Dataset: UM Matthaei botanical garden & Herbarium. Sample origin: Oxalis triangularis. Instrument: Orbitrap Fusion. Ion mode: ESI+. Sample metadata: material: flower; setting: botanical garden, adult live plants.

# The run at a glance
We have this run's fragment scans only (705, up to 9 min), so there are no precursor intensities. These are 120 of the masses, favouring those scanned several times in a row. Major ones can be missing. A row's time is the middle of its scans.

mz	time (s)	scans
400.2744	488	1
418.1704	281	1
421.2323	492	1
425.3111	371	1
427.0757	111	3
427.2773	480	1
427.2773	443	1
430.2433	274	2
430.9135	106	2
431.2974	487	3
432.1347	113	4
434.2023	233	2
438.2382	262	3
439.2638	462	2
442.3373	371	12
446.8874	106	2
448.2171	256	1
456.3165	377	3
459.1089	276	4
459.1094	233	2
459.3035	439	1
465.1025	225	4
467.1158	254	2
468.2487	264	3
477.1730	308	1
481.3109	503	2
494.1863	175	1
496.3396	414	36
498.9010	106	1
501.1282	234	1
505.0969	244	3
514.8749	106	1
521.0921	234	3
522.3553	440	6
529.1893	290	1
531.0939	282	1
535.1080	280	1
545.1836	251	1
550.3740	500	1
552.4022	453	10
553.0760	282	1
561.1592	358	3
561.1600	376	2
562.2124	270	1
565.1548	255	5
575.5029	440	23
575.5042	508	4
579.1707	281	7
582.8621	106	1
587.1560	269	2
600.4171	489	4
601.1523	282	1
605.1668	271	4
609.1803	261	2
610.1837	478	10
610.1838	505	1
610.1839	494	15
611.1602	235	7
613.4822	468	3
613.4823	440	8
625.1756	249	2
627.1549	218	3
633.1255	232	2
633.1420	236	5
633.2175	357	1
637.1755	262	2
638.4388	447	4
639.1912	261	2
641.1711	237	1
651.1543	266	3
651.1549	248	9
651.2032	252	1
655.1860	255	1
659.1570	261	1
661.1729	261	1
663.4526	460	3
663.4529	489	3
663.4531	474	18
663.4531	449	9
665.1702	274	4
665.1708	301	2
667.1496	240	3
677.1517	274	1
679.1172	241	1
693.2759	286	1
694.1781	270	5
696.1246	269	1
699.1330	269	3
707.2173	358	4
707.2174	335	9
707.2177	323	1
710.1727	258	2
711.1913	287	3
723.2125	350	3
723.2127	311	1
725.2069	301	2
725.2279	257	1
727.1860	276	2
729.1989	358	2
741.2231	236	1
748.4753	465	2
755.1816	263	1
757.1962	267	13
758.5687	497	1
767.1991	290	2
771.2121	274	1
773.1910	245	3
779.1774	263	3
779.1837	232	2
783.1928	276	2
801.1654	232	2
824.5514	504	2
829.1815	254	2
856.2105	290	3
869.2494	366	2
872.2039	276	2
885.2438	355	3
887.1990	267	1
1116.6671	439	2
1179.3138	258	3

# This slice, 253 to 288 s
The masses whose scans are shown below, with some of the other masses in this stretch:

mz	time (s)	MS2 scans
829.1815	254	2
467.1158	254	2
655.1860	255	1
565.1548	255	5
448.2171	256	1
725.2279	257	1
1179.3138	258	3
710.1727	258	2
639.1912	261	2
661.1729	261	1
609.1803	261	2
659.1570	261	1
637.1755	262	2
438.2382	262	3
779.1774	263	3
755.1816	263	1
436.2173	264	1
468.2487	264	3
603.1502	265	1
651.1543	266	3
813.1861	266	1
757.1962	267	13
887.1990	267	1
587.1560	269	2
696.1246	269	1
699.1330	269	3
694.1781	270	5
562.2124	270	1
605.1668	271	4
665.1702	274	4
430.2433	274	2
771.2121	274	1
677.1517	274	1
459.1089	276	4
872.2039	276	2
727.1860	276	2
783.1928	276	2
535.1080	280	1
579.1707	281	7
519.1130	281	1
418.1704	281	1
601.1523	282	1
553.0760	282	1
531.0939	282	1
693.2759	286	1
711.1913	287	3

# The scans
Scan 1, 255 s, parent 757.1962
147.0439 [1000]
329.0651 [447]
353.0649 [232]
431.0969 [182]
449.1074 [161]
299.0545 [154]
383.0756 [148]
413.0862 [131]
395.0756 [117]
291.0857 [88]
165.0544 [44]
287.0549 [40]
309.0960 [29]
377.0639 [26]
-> Level 3: C36H36O18 | [M+H]+ | Isoorientin-2''-O-(6'''-(E)-P-coumaroyl)-glucoside or isomer | O=C(C=Cc1ccc(O)cc1)OCC1OC(OC2C(c3c(O)cc4oc(-c5ccc(O)c(O)c5)cc(=O)c4c3O)OC(CO)C(O)C2O)C(O)C(O)C1O.
Fragment ions: m/z 147.0439 C9H7O2+; m/z 165.0544 C9H9O3+; m/z 287.0549 C15H11O6+; m/z 291.0857 C15H15O6+; m/z 299.0545 C16H11O6+; m/z 309.0960 C15H17O7+; m/z 329.0651 C17H13O7+; m/z 353.0649 C19H13O7+; m/z 383.0756 C20H15O8+; m/z 413.0862 C21H17O9+; m/z 449.1074 C21H21O11+

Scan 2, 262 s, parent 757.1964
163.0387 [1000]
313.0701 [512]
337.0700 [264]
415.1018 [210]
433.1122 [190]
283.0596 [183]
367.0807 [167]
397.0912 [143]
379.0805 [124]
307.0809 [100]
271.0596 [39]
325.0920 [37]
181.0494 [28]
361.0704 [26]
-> [M+H]+ of C36H36O18; a weak lead is O=C(C=Cc1ccc(O)c(O)c1)OCC1OC(OC2C(c3c(O)cc4oc(-c5ccc(O)cc5)cc(=O)c4c3O)OC(CO)C(O)C2O)C(O)C(O)C1O or something close to it. Class: Flavonoids.
Chance of each structure for C36H36O18 [M+H]+: O=C(C=Cc1ccc(O)c(O)c1)OCC1OC(OC2C(c3c(O)cc4oc(-c5ccc(O)cc5)cc(=O)c4c3O)OC(CO)C(O)C2O)C(O)C(O)C1O (0.23); Isovitexin 7-O-(6'''-caffeoyl)-glucopyranoside, O=C(C=Cc1ccc(O)c(O)c1)OCC1OC(Oc2cc3oc(-c4ccc(O)cc4)cc(=O)c3c(O)c2C2OC(CO)C(O)C(O)C2O)C(O)C(O)C1O (0.08); not listed (0.69)
Fragment ions: m/z 163.0387 C9H7O3+; m/z 283.0596 C16H11O5+; m/z 307.0809 C15H15O7+; m/z 313.0701 C17H13O6+; m/z 337.0700 C19H13O6+; m/z 367.0807 C20H15O7+; m/z 379.0805 C21H15O7+; m/z 397.0912 C21H17O8+; m/z 415.1018 C21H19O9+; m/z 433.1122 C21H21O10+

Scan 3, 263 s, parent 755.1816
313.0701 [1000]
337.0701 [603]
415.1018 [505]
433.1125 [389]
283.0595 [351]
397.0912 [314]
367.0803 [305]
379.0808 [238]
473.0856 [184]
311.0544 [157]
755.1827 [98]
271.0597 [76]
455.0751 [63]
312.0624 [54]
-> Ion C36H35O18+, likely [M+H]+ of C36H34O18; structure open. Class: Flavonoids.
Fragment ions: m/z 271.0597 C15H11O5+; m/z 283.0595 C16H11O5+; m/z 311.0544 C17H11O6+; m/z 313.0701 C17H13O6+; m/z 337.0701 C19H13O6+; m/z 367.0803 C20H15O7+; m/z 379.0808 C21H15O7+; m/z 397.0912 C21H17O8+; m/z 415.1018 C21H19O9+; m/z 433.1125 C21H21O10+; m/z 455.0751 C26H15O8+; m/z 473.0856 C26H17O9+; m/z 755.1827 C36H35O18+ (precursor)

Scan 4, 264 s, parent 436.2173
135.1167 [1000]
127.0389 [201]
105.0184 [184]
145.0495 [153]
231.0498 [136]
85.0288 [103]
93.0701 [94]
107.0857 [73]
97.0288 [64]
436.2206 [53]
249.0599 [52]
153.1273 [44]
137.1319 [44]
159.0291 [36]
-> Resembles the [M+NH4]+ spectrum of 2-(hydroxymethyl)-6-[4-(hydroxymethyl)-1-propan-2-ylcyclohex-3-en-1-yl]oxyoxane-3,4,5-triol (CC(C)C1(OC2OC(CO)C(O)C(O)C2O)CC=C(CO)CC1, m/z 350.2173); the precursor differs by +C3H2O3. Ion C19H34NO10+, neutral C19H30O10. Treat the relationship as a lead only.
Fragment ions: m/z 85.0288 C4H5O2+; m/z 93.0701 C7H9+; m/z 97.0288 C5H5O2+; m/z 107.0857 C8H11+; m/z 127.0389 C6H7O3+; m/z 135.1167 C10H15+; m/z 137.1319 C10H17+; m/z 145.0495 C6H9O4+; m/z 153.1273 C10H17O+; m/z 159.0291 C6H7O5+; m/z 231.0498 C9H11O7+; m/z 249.0599 C9H13O8+ loss of C10H21NO2; m/z 436.2206 C19H34NO10+ (precursor)

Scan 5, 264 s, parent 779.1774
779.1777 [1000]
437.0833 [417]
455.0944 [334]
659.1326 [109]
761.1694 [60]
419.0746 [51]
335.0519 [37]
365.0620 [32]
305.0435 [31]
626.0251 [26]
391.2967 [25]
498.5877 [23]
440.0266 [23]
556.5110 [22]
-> Appears at about the same time as scan 1, and together they fit one molecule, C36H36O18, as [M+H]+ there and [M+Na]+ here. Going by this scan only: [M+Na]+ of C36H36O18; a weak lead is Isovitexin 7-O-(6'''-caffeoyl)-glucopyranoside, O=C(C=Cc1ccc(O)c(O)c1)OCC1OC(Oc2cc3oc(-c4ccc(O)cc4)cc(=O)c3c(O)c2C2OC(CO)C(O)C(O)C2O)C(O)C(O)C1O or something close to it. Class: Flavonoids.
Chance of each structure for C36H36O18 [M+Na]+: Isovitexin 7-O-(6'''-caffeoyl)-glucopyranoside, O=C(C=Cc1ccc(O)c(O)c1)OCC1OC(Oc2cc3oc(-c4ccc(O)cc4)cc(=O)c3c(O)c2C2OC(CO)C(O)C(O)C2O)C(O)C(O)C1O (0.12); O=C(C=Cc1ccc(O)c(O)c1)OCC1OC(OC2C(c3c(O)cc4oc(-c5ccc(O)cc5)cc(=O)c4c3O)OC(CO)C(O)C2O)C(O)C(O)C1O (0.06); not listed (0.82)
Fragment ions: m/z 335.0519 C17H12NaO6+; m/z 437.0833 C21H18NaO9+; m/z 455.0944 C21H20NaO10+; m/z 761.1694 C36H34NaO17+ loss of H2O; m/z 779.1777 C36H36NaO18+ (precursor)

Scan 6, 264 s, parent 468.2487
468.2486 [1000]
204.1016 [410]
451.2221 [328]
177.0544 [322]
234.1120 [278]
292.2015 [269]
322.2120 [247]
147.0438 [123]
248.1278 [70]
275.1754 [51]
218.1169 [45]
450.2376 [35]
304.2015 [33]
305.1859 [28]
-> Ion formula C26H34N3O5+; adduct and structure open.
Fragment ions: m/z 147.0438 C9H7O2+; m/z 177.0544 C10H9O3+; m/z 204.1016 C12H14NO2+; m/z 218.1169 C13H16NO2+; m/z 234.1120 C13H16NO3+; m/z 248.1278 C14H18NO3+; m/z 275.1754 C16H23N2O2+ loss of C10H11NO3; m/z 292.2015 C16H26N3O2+ loss of C10H8O3; m/z 304.2015 C17H26N3O2+ loss of C9H8O3; m/z 305.1859 C17H25N2O3+ loss of C9H9NO2; m/z 322.2120 C17H28N3O3+ loss of C9H6O2; m/z 450.2376 C26H32N3O4+ loss of H2O; m/z 451.2221 C26H31N2O5+ loss of NH3; m/z 468.2486 C26H34N3O5+ (precursor)

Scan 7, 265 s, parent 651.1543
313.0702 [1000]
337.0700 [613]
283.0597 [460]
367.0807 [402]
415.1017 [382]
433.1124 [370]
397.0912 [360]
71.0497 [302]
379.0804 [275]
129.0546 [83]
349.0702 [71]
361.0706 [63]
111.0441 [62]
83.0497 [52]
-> Ion formula C29H31O17+; adduct and structure open. Class: Flavonoids.
Fragment ions: m/z 71.0497 C4H7O+; m/z 83.0497 C5H7O+; m/z 111.0441 C6H7O2+; m/z 129.0546 C6H9O3+; m/z 283.0597 C16H11O5+; m/z 313.0702 C17H13O6+; m/z 337.0700 C19H13O6+; m/z 349.0702 C20H13O6+; m/z 361.0706 C21H13O6+; m/z 367.0807 C20H15O7+; m/z 379.0804 C21H15O7+; m/z 397.0912 C21H17O8+; m/z 415.1017 C21H19O9+; m/z 433.1124 C21H21O10+

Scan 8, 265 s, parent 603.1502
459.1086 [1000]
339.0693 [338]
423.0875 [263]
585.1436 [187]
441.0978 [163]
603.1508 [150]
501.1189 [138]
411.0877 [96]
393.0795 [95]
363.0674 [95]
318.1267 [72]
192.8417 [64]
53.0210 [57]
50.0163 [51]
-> Best ion formula, uncertain: C32H27O12+. This scan alone may not settle the call.
Fragment ions: m/z 411.0877 C25H15O6+ loss of C7H12O6; m/z 423.0875 C26H15O6+ loss of C6H12O6; m/z 441.0978 C26H17O7+ loss of C6H10O5; m/z 459.1086 C26H19O8+ loss of C6H8O4; m/z 501.1189 C28H21O9+ loss of C4H6O3; m/z 603.1508 C32H27O12+ (precursor)

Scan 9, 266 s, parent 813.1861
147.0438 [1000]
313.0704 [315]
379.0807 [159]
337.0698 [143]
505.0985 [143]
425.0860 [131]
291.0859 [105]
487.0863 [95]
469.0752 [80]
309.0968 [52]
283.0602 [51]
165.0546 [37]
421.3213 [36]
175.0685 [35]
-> Ion C38H37O20+, likely [M+H]+ of C38H36O20; structure open.
Fragment ions: m/z 147.0438 C9H7O2+; m/z 283.0602 C16H11O5+; m/z 291.0859 C15H15O6+; m/z 309.0968 C15H17O7+; m/z 313.0704 C17H13O6+; m/z 337.0698 C19H13O6+; m/z 379.0807 C21H15O7+; m/z 425.0860 C22H17O9+; m/z 469.0752 C23H17O11+; m/z 487.0863 C23H19O12+; m/z 505.0985 C23H21O13+

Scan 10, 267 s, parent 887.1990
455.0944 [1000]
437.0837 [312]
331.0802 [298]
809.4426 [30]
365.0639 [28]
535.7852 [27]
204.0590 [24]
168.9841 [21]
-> Best ion formula, uncertain: C42H40NaO20+.
Fragment ions: m/z 437.0837 C21H18NaO9+; m/z 455.0944 C21H20NaO10+

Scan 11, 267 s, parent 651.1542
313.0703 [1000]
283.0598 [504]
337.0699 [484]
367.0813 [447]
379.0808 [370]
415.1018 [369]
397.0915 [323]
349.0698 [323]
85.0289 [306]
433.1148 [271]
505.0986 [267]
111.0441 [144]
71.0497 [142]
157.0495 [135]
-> Ion C29H31O17+, likely [M+H]+ of C29H30O17; structure open. Class: Flavonoids.
Fragment ions: m/z 71.0497 C4H7O+; m/z 85.0289 C4H5O2+; m/z 111.0441 C6H7O2+; m/z 157.0495 C7H9O4+; m/z 283.0598 C16H11O5+; m/z 313.0703 C17H13O6+; m/z 337.0699 C19H13O6+; m/z 349.0698 C20H13O6+; m/z 367.0813 C20H15O7+; m/z 379.0808 C21H15O7+; m/z 397.0915 C21H17O8+; m/z 415.1018 C21H19O9+; m/z 433.1148 C21H21O10+; m/z 505.0986 C23H21O13+ loss of C6H10O4

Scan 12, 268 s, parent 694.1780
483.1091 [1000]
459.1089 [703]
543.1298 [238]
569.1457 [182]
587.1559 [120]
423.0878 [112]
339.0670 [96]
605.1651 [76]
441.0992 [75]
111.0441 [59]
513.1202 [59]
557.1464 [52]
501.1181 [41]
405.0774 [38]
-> Low-mass fragments fit 111.0441 C6H7O2+. Ranked ion formulas (unconfirmed): C34H32NO15+, score 0.38; C22H36N3O22+, score 0.08. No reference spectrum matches.

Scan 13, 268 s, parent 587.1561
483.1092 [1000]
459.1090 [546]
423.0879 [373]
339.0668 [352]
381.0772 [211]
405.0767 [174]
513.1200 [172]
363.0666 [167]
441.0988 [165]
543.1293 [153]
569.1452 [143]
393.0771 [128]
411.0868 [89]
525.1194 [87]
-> Mass differences fit H2O to 569.1452, C6H10O4 to 441.0988. Ranked ion formulas (unconfirmed): C32H27O11+, score 0.64. If right, neutral C32H26O11, [M+H]+. Under C32H27O11+: assigned product ions: 569.1452 C32H25O10+, 543.1293 C30H23O10+, 525.1194 C30H21O9+, 513.1200 C29H21O9+, 483.1092 C28H19O8+, 459.1090 C26H19O8+, 441.0988 C26H17O7+, 423.0879 C26H15O6+, 411.0868 C25H15O6+, 393.0771 C25H13O5+, 381.0772 C24H13O5+. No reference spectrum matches.

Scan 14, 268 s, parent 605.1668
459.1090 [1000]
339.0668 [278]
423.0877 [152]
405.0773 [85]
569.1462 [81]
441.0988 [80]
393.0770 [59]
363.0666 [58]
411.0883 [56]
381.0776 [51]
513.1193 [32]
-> Best ion formula, uncertain: C32H29O12+. This scan alone may not settle the call.
Fragment ions: m/z 381.0776 C24H13O5+; m/z 393.0770 C25H13O5+; m/z 411.0883 C25H15O6+ loss of C7H14O6; m/z 423.0877 C26H15O6+ loss of C6H14O6; m/z 441.0988 C26H17O7+ loss of C6H12O5; m/z 459.1090 C26H19O8+ loss of C6H10O4; m/z 569.1462 C32H25O10+ loss of 2 H2O

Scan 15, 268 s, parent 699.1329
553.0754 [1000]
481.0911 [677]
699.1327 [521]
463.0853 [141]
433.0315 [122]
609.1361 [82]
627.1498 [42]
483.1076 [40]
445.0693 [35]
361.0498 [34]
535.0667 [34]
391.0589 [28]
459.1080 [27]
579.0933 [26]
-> Mass differences fit C6H10O4 to 553.0754. Ranked ion formulas (unconfirmed): C30H32ClO17+, score 0.13. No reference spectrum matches.

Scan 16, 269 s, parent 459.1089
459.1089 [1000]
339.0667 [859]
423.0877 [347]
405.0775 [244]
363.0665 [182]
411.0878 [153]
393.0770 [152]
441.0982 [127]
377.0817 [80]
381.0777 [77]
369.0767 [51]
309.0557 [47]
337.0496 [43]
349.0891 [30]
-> Mass differences fit H2O to 441.0982, 2 H2O to 423.0877, 3 H2O to 405.0775. Ranked ion formulas (unconfirmed): C14H23N2O15+, score 0.74. Under C14H23N2O15+: peaks explained: 441.0982 C14H21N2O14+, 423.0877 C14H19N2O13+, 411.0878 C13H19N2O13+, 405.0775 C14H17N2O12+, 393.0770 C13H17N2O12+, 381.0777 C12H17N2O12+, 377.0817 C13H17N2O11+, 369.0767 C11H17N2O12+, 363.0665 C12H15N2O11+, 339.0667 C10H15N2O11+, 309.0557 C9H13N2O10+. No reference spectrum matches.

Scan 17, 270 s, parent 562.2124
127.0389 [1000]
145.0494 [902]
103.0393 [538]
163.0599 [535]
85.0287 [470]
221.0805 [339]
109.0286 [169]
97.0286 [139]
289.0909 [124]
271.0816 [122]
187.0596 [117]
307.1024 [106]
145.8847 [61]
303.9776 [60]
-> Best ion formula, uncertain: C24H36NO14+.
Fragment ions: m/z 85.0287 C4H5O2+; m/z 97.0286 C5H5O2+; m/z 103.0393 C4H7O3+; m/z 109.0286 C6H5O2+; m/z 127.0389 C6H7O3+; m/z 145.0494 C6H9O4+; m/z 163.0599 C6H11O5+; m/z 187.0596 C8H11O5+; m/z 221.0805 C12H13O4+; m/z 271.0816 C12H15O7+; m/z 289.0909 C12H17O8+; m/z 307.1024 C12H19O9+

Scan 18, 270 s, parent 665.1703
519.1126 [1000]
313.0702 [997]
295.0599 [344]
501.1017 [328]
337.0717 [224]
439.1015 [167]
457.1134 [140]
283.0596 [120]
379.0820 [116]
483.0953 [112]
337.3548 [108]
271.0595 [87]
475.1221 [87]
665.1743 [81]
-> Ion C30H33O17+, likely [M+H]+ of C30H32O17; structure open.
Chance of each structure for C30H32O17 [M+H]+: CC1OC(OC2C(c3c(O)cc(O)c4c(=O)cc(-c5ccc(O)cc5)oc34)OC(COC(=O)CC(=O)O)C(O)C2O)C(O)C(O)C1O (in silico) (0.19); not listed (0.81)
Fragment ions: m/z 271.0595 C15H11O5+; m/z 283.0596 C16H11O5+; m/z 295.0599 C17H11O5+; m/z 313.0702 C17H13O6+; m/z 337.0717 C19H13O6+; m/z 379.0820 C21H15O7+; m/z 439.1015 C23H19O9+; m/z 457.1134 C23H21O10+; m/z 475.1221 C23H23O11+ loss of C7H10O6; m/z 501.1017 C24H21O12+ loss of C6H12O5; m/z 519.1126 C24H23O13+ loss of C6H10O4; m/z 665.1743 C30H33O17+ (precursor)

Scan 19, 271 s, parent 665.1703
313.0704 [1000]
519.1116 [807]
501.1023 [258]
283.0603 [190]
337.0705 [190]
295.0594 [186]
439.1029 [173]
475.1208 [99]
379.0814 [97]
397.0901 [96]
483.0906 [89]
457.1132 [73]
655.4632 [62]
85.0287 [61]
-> Ion C30H33O17+, likely [M+H]+ of C30H32O17; structure open.
Chance of each structure for C30H32O17 [M+H]+: CC1OC(OC2C(c3c(O)cc(O)c4c(=O)cc(-c5ccc(O)cc5)oc34)OC(COC(=O)CC(=O)O)C(O)C2O)C(O)C(O)C1O (in silico) (0.19); not listed (0.81)
Fragment ions: m/z 85.0287 C4H5O2+; m/z 283.0603 C16H11O5+; m/z 295.0594 C17H11O5+; m/z 313.0704 C17H13O6+; m/z 337.0705 C19H13O6+; m/z 379.0814 C21H15O7+; m/z 397.0901 C21H17O8+; m/z 439.1029 C23H19O9+; m/z 457.1132 C23H21O10+; m/z 483.0906 C24H19O11+ loss of C6H14O6; m/z 501.1023 C24H21O12+ loss of C6H12O5; m/z 519.1116 C24H23O13+ loss of C6H10O4

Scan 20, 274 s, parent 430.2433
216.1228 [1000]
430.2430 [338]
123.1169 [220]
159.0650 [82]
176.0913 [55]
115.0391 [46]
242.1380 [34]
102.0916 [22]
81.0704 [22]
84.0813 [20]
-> Likely COC(=O)CCC(=O)OCCN1C(C)(C)CC(OC(=O)CCC(=O)OC)CC1(C)C (C21H35NO8, [M+H]+). Class: Carboxylic acids and derivatives.
Chance of each structure for C21H35NO8 [M+H]+: COC(=O)CCC(=O)OCCN1C(C)(C)CC(OC(=O)CCC(=O)OC)CC1(C)C (0.77); not listed (0.23)
Fragment ions: m/z 115.0391 C5H7O3+ (*C(=O)CCC(=O)OC); m/z 123.1169 C9H15+; m/z 159.0650 C7H11O4+ (*CCOC(=O)CCC(=O)OC); m/z 176.0913 C7H14NO4+; m/z 216.1228 C10H18NO4+; m/z 430.2430 C21H36NO8+ (precursor)

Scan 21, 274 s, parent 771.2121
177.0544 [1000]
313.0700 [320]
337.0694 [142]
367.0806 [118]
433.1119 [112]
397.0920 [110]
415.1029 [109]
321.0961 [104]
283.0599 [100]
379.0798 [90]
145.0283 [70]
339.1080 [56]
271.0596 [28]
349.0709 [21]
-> Ion formula C37H39O18+; adduct and structure open. Class: Flavonoids.
Fragment ions: m/z 145.0283 C9H5O2+; m/z 177.0544 C10H9O3+; m/z 283.0599 C16H11O5+; m/z 313.0700 C17H13O6+; m/z 321.0961 C16H17O7+; m/z 337.0694 C19H13O6+; m/z 339.1080 C16H19O8+; m/z 367.0806 C20H15O7+; m/z 379.0798 C21H15O7+; m/z 397.0920 C21H17O8+; m/z 415.1029 C21H19O9+; m/z 433.1119 C21H21O10+

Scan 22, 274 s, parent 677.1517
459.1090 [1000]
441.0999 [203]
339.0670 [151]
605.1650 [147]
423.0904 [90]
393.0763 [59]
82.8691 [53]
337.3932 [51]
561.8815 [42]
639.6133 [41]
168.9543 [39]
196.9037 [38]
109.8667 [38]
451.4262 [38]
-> Ranked ion formulas (unconfirmed): C22H33N2O22+, score 0.16. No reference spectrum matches.

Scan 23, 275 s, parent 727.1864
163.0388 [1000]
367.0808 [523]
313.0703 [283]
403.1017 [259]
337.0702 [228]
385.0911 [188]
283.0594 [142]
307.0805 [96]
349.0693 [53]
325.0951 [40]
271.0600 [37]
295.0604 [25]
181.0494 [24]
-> Ion C35H35O17+, likely [M+H]+ of C35H34O17; structure open. Class: Flavonoids.
Chance of each structure for C35H34O17 [M+H]+: O=C(C=Cc1ccc(O)c(O)c1)OCC1OC(OC2C(c3c(O)cc4oc(-c5ccc(O)cc5)cc(=O)c4c3O)OCC(O)C2O)C(O)C(O)C1O (in silico) (0.17); not listed (0.83)
Fragment ions: m/z 163.0388 C9H7O3+; m/z 283.0594 C16H11O5+; m/z 307.0805 C15H15O7+; m/z 313.0703 C17H13O6+; m/z 337.0702 C19H13O6+; m/z 349.0693 C20H13O6+; m/z 367.0808 C20H15O7+; m/z 385.0911 C20H17O8+; m/z 403.1017 C20H19O9+

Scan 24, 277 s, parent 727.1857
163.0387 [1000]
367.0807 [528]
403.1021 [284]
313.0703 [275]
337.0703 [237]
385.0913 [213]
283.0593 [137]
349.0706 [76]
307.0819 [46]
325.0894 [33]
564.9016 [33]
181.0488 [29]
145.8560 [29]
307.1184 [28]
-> Ion C35H35O17+, likely [M+H]+ of C35H34O17; structure open. Class: Flavonoids.
Chance of each structure for C35H34O17 [M+H]+: O=C(C=Cc1ccc(O)c(O)c1)OCC1OC(OC2C(c3c(O)cc4oc(-c5ccc(O)cc5)cc(=O)c4c3O)OCC(O)C2O)C(O)C(O)C1O (in silico) (0.17); not listed (0.83)
Fragment ions: m/z 163.0387 C9H7O3+; m/z 283.0593 C16H11O5+; m/z 307.0819 C15H15O7+; m/z 313.0703 C17H13O6+; m/z 337.0703 C19H13O6+; m/z 349.0706 C20H13O6+; m/z 367.0807 C20H15O7+; m/z 385.0913 C20H17O8+; m/z 403.1021 C20H19O9+

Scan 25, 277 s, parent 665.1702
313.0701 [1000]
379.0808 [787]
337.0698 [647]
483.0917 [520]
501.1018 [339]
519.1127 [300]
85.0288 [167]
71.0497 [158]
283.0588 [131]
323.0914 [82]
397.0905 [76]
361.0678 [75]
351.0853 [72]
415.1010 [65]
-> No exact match. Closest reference: isovitexin 2''-O-rhamnoside, CC1OC(OC2C(c3c(O)cc4oc(-c5ccc(O)cc5)cc(=O)c4c3O)OC(CO)C(O)C2O)C(O)C(O)C1O ([M+H]+ 579.1708), shifted by +86.0004 (+C3H2O3). Likely C30H32O17, observed as [M+H]+. The formula is firmer than the structure.
Fragment ions: m/z 71.0497 C4H7O+; m/z 85.0288 C4H5O2+; m/z 313.0701 C17H13O6+; m/z 323.0914 C19H15O5+; m/z 337.0698 C19H13O6+; m/z 351.0853 C20H15O6+; m/z 379.0808 C21H15O7+; m/z 397.0905 C21H17O8+; m/z 415.1010 C21H19O9+; m/z 483.0917 C24H19O11+ loss of C6H14O6; m/z 501.1018 C24H21O12+ loss of C6H12O5; m/z 519.1127 C24H23O13+ loss of C6H10O4

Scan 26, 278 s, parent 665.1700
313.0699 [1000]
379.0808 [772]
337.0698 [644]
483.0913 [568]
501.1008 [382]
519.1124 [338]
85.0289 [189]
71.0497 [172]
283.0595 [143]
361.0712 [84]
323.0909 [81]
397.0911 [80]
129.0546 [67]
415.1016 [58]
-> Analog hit: isovitexin 2''-O-rhamnoside | CC1OC(OC2C(c3c(O)cc4oc(-c5ccc(O)cc5)cc(=O)c4c3O)OC(CO)C(O)C2O)C(O)C(O)C1O | [M+H]+ | delta +86.0004 | +C3H2O3. Ion C30H33O17+, neutral C30H32O17. Treat the relationship as a lead only.
Fragment ions: m/z 71.0497 C4H7O+; m/z 85.0289 C4H5O2+; m/z 129.0546 C6H9O3+; m/z 283.0595 C16H11O5+; m/z 313.0699 C17H13O6+; m/z 323.0909 C19H15O5+; m/z 337.0698 C19H13O6+; m/z 361.0712 C21H13O6+; m/z 379.0808 C21H15O7+; m/z 397.0911 C21H17O8+; m/z 415.1016 C21H19O9+; m/z 483.0913 C24H19O11+ loss of C6H14O6; m/z 501.1008 C24H21O12+ loss of C6H12O5; m/z 519.1124 C24H23O13+ loss of C6H10O4

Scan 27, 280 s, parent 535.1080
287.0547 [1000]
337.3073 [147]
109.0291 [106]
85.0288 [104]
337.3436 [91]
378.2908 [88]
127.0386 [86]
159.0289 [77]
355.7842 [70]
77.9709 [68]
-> Ion C24H23O14+, likely [M+H]+ of C24H22O14; structure open.
Fragment ions: m/z 85.0288 C4H5O2+; m/z 109.0291 C6H5O2+; m/z 127.0386 C6H7O3+; m/z 159.0289 C6H7O5+; m/z 287.0547 C15H11O6+

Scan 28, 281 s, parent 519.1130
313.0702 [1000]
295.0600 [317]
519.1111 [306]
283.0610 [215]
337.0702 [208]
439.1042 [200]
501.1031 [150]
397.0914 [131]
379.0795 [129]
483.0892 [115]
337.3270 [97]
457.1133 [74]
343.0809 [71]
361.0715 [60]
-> Ion C24H23O13+, likely [M+H]+ of C24H22O13; structure open.
Fragment ions: m/z 283.0610 C16H11O5+; m/z 295.0600 C17H11O5+; m/z 313.0702 C17H13O6+; m/z 337.0702 C19H13O6+ loss of C5H10O7; m/z 343.0809 C18H15O7+ loss of C6H8O6; m/z 361.0715 C21H13O6+; m/z 397.0914 C21H17O8+ loss of C3H6O5; m/z 439.1042 C23H19O9+ loss of CH4O4; m/z 457.1133 C23H21O10+ loss of CH2O3; m/z 501.1031 C24H21O12+ loss of H2O; m/z 519.1111 C24H23O13+ (precursor)

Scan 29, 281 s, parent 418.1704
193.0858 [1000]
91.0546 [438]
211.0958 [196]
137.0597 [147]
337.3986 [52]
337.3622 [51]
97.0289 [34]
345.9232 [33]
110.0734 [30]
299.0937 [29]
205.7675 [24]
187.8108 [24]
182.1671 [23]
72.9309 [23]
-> Ion C18H28NO10+, likely [M+NH4]+ of C18H24O10; structure open. Class: Organooxygen compounds.
Fragment ions: m/z 91.0546 C7H7+; m/z 137.0597 C8H9O2+; m/z 193.0858 C11H13O3+; m/z 211.0958 C11H15O4+

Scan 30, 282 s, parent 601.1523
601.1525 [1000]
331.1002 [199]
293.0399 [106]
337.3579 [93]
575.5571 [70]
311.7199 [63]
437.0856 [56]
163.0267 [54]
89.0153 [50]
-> Ion formula C27H30NaO14+; adduct and structure open.
Chance of each structure for C27H30O14 [M+Na]+: CC1OC(OC2C(Oc3ccc(-c4coc5cc(O)cc(O)c5c4=O)cc3)OC(CO)C(O)C2O)C(O)C(O)C1O (0.11); CC1OC(OCC2OC(Oc3cc(O)c4c(=O)c(O)c(-c5ccccc5)oc4c3)C(O)C(O)C2O)C(O)C(O)C1O (0.08); O=c1cc(-c2ccc(O)cc2)oc2cc(OC3OC(CO)C(O)C(O)C3OC3OCC(O)(CCO)C3O)cc(O)c12 (0.04); not listed (0.77)
Fragment ions: m/z 331.1002 C12H20NaO9+; m/z 437.0856 C21H18NaO9+ loss of C6H12O5; m/z 601.1525 C27H30NaO14+ (precursor)

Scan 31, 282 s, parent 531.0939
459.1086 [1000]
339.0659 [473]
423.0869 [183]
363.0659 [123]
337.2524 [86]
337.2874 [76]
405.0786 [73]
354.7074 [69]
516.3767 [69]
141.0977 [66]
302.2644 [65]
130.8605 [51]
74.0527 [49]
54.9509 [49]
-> Ranked ion formulas (unconfirmed): C16H23N2O18+, score 0.22. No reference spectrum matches.

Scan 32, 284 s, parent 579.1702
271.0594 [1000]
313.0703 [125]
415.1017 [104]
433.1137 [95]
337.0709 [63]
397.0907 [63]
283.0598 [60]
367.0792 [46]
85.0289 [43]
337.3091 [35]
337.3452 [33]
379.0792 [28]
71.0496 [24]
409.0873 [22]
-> Ion C27H31O14+, likely [M+H]+ of C27H30O14; structure open.
Chance of each structure for C27H30O14 [M+H]+: Vitexin-2''-O-rhamnoside, CC1OC(OC2C(c3c(O)cc(O)c4c(=O)cc(-c5ccc(O)cc5)oc34)OC(CO)C(O)C2O)C(O)C(O)C1O (0.15); not listed (0.85)
Fragment ions: m/z 85.0289 C4H5O2+; m/z 271.0594 C15H11O5+; m/z 283.0598 C16H11O5+; m/z 313.0703 C17H13O6+; m/z 337.0709 C19H13O6+; m/z 397.0907 C21H17O8+ loss of C6H14O6; m/z 415.1017 C21H19O9+ loss of C6H12O5; m/z 433.1137 C21H21O10+ loss of C6H10O4

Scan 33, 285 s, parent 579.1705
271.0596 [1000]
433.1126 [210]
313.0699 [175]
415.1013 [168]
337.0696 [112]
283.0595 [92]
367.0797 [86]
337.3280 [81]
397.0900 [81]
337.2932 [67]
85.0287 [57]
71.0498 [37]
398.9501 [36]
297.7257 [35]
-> Ion C27H31O14+, likely [M+H]+ of C27H30O14; structure open.
Chance of each structure for C27H30O14 [M+H]+: Vitexin-2''-O-rhamnoside, CC1OC(OC2C(c3c(O)cc(O)c4c(=O)cc(-c5ccc(O)cc5)oc34)OC(CO)C(O)C2O)C(O)C(O)C1O (0.15); not listed (0.85)
Fragment ions: m/z 85.0287 C4H5O2+; m/z 271.0596 C15H11O5+; m/z 283.0595 C16H11O5+; m/z 313.0699 C17H13O6+; m/z 337.0696 C19H13O6+; m/z 367.0797 C20H15O7+; m/z 415.1013 C21H19O9+ loss of C6H12O5; m/z 433.1126 C21H21O10+ loss of C6H10O4

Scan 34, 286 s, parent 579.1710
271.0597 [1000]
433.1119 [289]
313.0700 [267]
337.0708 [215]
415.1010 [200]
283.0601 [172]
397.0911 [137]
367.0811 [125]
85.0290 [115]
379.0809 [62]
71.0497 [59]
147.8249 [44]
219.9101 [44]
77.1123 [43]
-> Ion C27H31O14+, likely [M+H]+ of C27H30O14; structure open.
Chance of each structure for C27H30O14 [M+H]+: Vitexin-2''-O-rhamnoside, CC1OC(OC2C(c3c(O)cc(O)c4c(=O)cc(-c5ccc(O)cc5)oc34)OC(CO)C(O)C2O)C(O)C(O)C1O (0.15); not listed (0.85)
Fragment ions: m/z 71.0497 C4H7O+; m/z 85.0290 C4H5O2+; m/z 271.0597 C15H11O5+; m/z 283.0601 C16H11O5+; m/z 313.0700 C17H13O6+; m/z 337.0708 C19H13O6+; m/z 367.0811 C20H15O7+; m/z 397.0911 C21H17O8+ loss of C6H14O6; m/z 415.1010 C21H19O9+ loss of C6H12O5; m/z 433.1119 C21H21O10+ loss of C6H10O4

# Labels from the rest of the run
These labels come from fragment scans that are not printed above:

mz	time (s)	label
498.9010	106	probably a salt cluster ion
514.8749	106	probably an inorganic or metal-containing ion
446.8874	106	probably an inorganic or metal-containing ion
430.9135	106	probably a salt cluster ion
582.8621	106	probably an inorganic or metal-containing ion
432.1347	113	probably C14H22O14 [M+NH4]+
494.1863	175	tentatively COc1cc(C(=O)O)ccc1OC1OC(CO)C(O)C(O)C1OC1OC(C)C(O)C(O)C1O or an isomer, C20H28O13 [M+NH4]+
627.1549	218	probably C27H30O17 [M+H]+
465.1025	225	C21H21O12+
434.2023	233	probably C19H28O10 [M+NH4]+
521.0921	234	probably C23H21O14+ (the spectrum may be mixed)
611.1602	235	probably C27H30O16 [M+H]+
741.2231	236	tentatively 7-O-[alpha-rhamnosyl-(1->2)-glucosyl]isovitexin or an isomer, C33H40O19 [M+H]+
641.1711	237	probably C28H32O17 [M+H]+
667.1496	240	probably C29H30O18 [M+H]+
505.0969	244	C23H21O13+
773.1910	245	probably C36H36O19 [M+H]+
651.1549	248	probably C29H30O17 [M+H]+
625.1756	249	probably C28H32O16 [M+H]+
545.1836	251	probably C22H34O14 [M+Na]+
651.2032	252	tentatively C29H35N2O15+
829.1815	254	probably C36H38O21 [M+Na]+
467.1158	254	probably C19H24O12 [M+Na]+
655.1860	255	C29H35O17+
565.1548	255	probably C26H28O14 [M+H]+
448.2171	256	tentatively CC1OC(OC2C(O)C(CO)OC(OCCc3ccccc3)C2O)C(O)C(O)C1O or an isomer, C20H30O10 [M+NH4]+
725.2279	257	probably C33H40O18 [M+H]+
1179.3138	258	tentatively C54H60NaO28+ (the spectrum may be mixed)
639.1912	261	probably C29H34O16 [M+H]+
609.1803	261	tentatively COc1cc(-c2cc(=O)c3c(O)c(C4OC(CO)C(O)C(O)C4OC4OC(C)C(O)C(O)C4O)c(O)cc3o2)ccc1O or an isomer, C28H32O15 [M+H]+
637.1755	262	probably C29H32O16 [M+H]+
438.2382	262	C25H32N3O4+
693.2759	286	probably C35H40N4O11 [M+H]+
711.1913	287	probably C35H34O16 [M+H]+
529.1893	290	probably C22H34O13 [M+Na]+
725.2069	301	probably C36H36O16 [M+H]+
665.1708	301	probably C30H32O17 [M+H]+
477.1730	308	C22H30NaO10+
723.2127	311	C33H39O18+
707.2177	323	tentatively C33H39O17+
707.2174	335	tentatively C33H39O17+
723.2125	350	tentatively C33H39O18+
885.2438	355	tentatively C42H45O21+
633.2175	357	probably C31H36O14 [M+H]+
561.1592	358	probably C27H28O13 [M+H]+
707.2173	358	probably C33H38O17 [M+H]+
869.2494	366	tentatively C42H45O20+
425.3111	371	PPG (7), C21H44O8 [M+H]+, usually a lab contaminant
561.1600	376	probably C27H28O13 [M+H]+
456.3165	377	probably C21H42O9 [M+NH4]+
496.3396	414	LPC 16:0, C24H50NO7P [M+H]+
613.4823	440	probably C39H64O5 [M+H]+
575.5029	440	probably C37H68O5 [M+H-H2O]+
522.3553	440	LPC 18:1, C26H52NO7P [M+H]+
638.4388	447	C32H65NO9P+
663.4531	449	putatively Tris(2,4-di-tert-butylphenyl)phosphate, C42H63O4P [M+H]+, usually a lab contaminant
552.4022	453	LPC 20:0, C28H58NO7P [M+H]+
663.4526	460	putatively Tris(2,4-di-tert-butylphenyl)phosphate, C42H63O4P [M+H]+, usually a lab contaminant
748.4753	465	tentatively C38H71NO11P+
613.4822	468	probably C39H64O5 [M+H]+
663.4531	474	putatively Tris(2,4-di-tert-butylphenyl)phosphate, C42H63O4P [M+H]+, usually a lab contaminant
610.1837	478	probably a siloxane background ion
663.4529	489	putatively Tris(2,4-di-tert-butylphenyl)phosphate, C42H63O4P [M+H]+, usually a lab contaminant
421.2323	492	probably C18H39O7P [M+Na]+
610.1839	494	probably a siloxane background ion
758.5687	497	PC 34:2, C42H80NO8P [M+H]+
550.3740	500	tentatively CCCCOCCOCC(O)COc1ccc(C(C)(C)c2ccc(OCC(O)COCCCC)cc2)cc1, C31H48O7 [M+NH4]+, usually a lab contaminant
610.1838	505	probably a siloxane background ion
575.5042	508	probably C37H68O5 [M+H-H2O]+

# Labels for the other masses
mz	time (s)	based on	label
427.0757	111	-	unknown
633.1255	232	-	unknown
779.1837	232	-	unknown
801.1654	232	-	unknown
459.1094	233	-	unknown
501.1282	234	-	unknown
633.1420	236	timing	probably [M+Na]+ of the molecule that gives 611.1602 (C27H30O16)
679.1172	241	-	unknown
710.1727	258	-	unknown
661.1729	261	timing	probably [M+Na]+ of the molecule that gives 639.1912 (C29H34O16)
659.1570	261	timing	probably [M+Na]+ of the molecule that gives 637.1755 (C29H32O16)
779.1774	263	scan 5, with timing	tentatively Isovitexin 7-O-(6'''-caffeoyl)-glucopyranoside or an isomer, C36H36O18 [M+Na]+, though it may just be [M+Na]+ of the molecule that gives 757.1962 (C36H36O18)
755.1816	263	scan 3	probably C36H34O18 [M+H]+
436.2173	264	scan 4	probably C19H30O10 [M+NH4]+
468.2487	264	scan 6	C26H34N3O5+
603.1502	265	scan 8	tentatively C32H27O12+
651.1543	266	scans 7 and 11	probably C29H30O17 [M+H]+
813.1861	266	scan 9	probably C38H36O20 [M+H]+
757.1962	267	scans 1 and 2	tentatively Isoorientin-2''-O-(6'''-(E)-P-coumaroyl)-glucoside or an isomer, C36H36O18 [M+H]+
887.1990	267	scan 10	tentatively C42H40NaO20+
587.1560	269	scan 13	unknown
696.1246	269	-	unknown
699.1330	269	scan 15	unknown
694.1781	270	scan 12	unknown
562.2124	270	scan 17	tentatively C24H36NO14+
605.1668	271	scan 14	tentatively C32H29O12+
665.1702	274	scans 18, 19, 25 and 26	probably C30H32O17 [M+H]+
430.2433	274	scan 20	likely COC(=O)CCC(=O)OCCN1C(C)(C)CC(OC(=O)CCC(=O)OC)CC1(C)C, C21H35NO8 [M+H]+, usually a lab contaminant
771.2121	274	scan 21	C37H39O18+
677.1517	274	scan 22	unknown
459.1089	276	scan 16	unknown
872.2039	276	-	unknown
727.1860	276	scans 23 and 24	probably C35H34O17 [M+H]+
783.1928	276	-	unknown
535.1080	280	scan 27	probably C24H22O14 [M+H]+
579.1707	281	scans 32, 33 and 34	probably C27H30O14 [M+H]+
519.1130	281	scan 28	probably C24H22O13 [M+H]+
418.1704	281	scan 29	probably C18H24O10 [M+NH4]+
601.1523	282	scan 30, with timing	probably [M+Na]+ of the molecule that gives 579.1707 (C27H30O14)
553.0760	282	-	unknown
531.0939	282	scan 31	unknown
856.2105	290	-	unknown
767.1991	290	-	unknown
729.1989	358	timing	probably [M+Na]+ of the molecule that gives 707.2173 (C33H38O17)
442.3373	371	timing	probably [M+NH4]+ of the molecule that gives 425.3111 (PPG (7)), usually a lab contaminant
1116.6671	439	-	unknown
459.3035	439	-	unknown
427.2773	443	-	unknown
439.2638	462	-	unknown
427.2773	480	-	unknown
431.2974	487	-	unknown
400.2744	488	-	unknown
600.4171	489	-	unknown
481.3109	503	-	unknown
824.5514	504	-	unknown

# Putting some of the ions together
- At 235 s, 2 masses probably come from one molecule, C27H30O16: 611.1602 [M+H]+ and 633.1420 [M+Na]+.
- At 261 s, 2 masses probably come from one molecule, C29H34O16: 639.1912 [M+H]+ and 661.1729 [M+Na]+.
- At 262 s, 2 masses probably come from one molecule, C29H32O16: 637.1755 [M+H]+ and 659.1570 [M+Na]+.
- At 281 s, 2 masses probably come from one molecule, C27H30O14: 579.1707 [M+H]+ and 601.1523 [M+Na]+.
- At 358 s, 2 masses probably come from one molecule, C33H38O17: 707.2173 [M+H]+ and 729.1989 [M+Na]+.
- At 371 s, 2 masses probably come from one molecule, PPG (7) (C21H44O8), usually a lab contaminant: 425.3111 [M+H]+ and 442.3373 [M+NH4]+.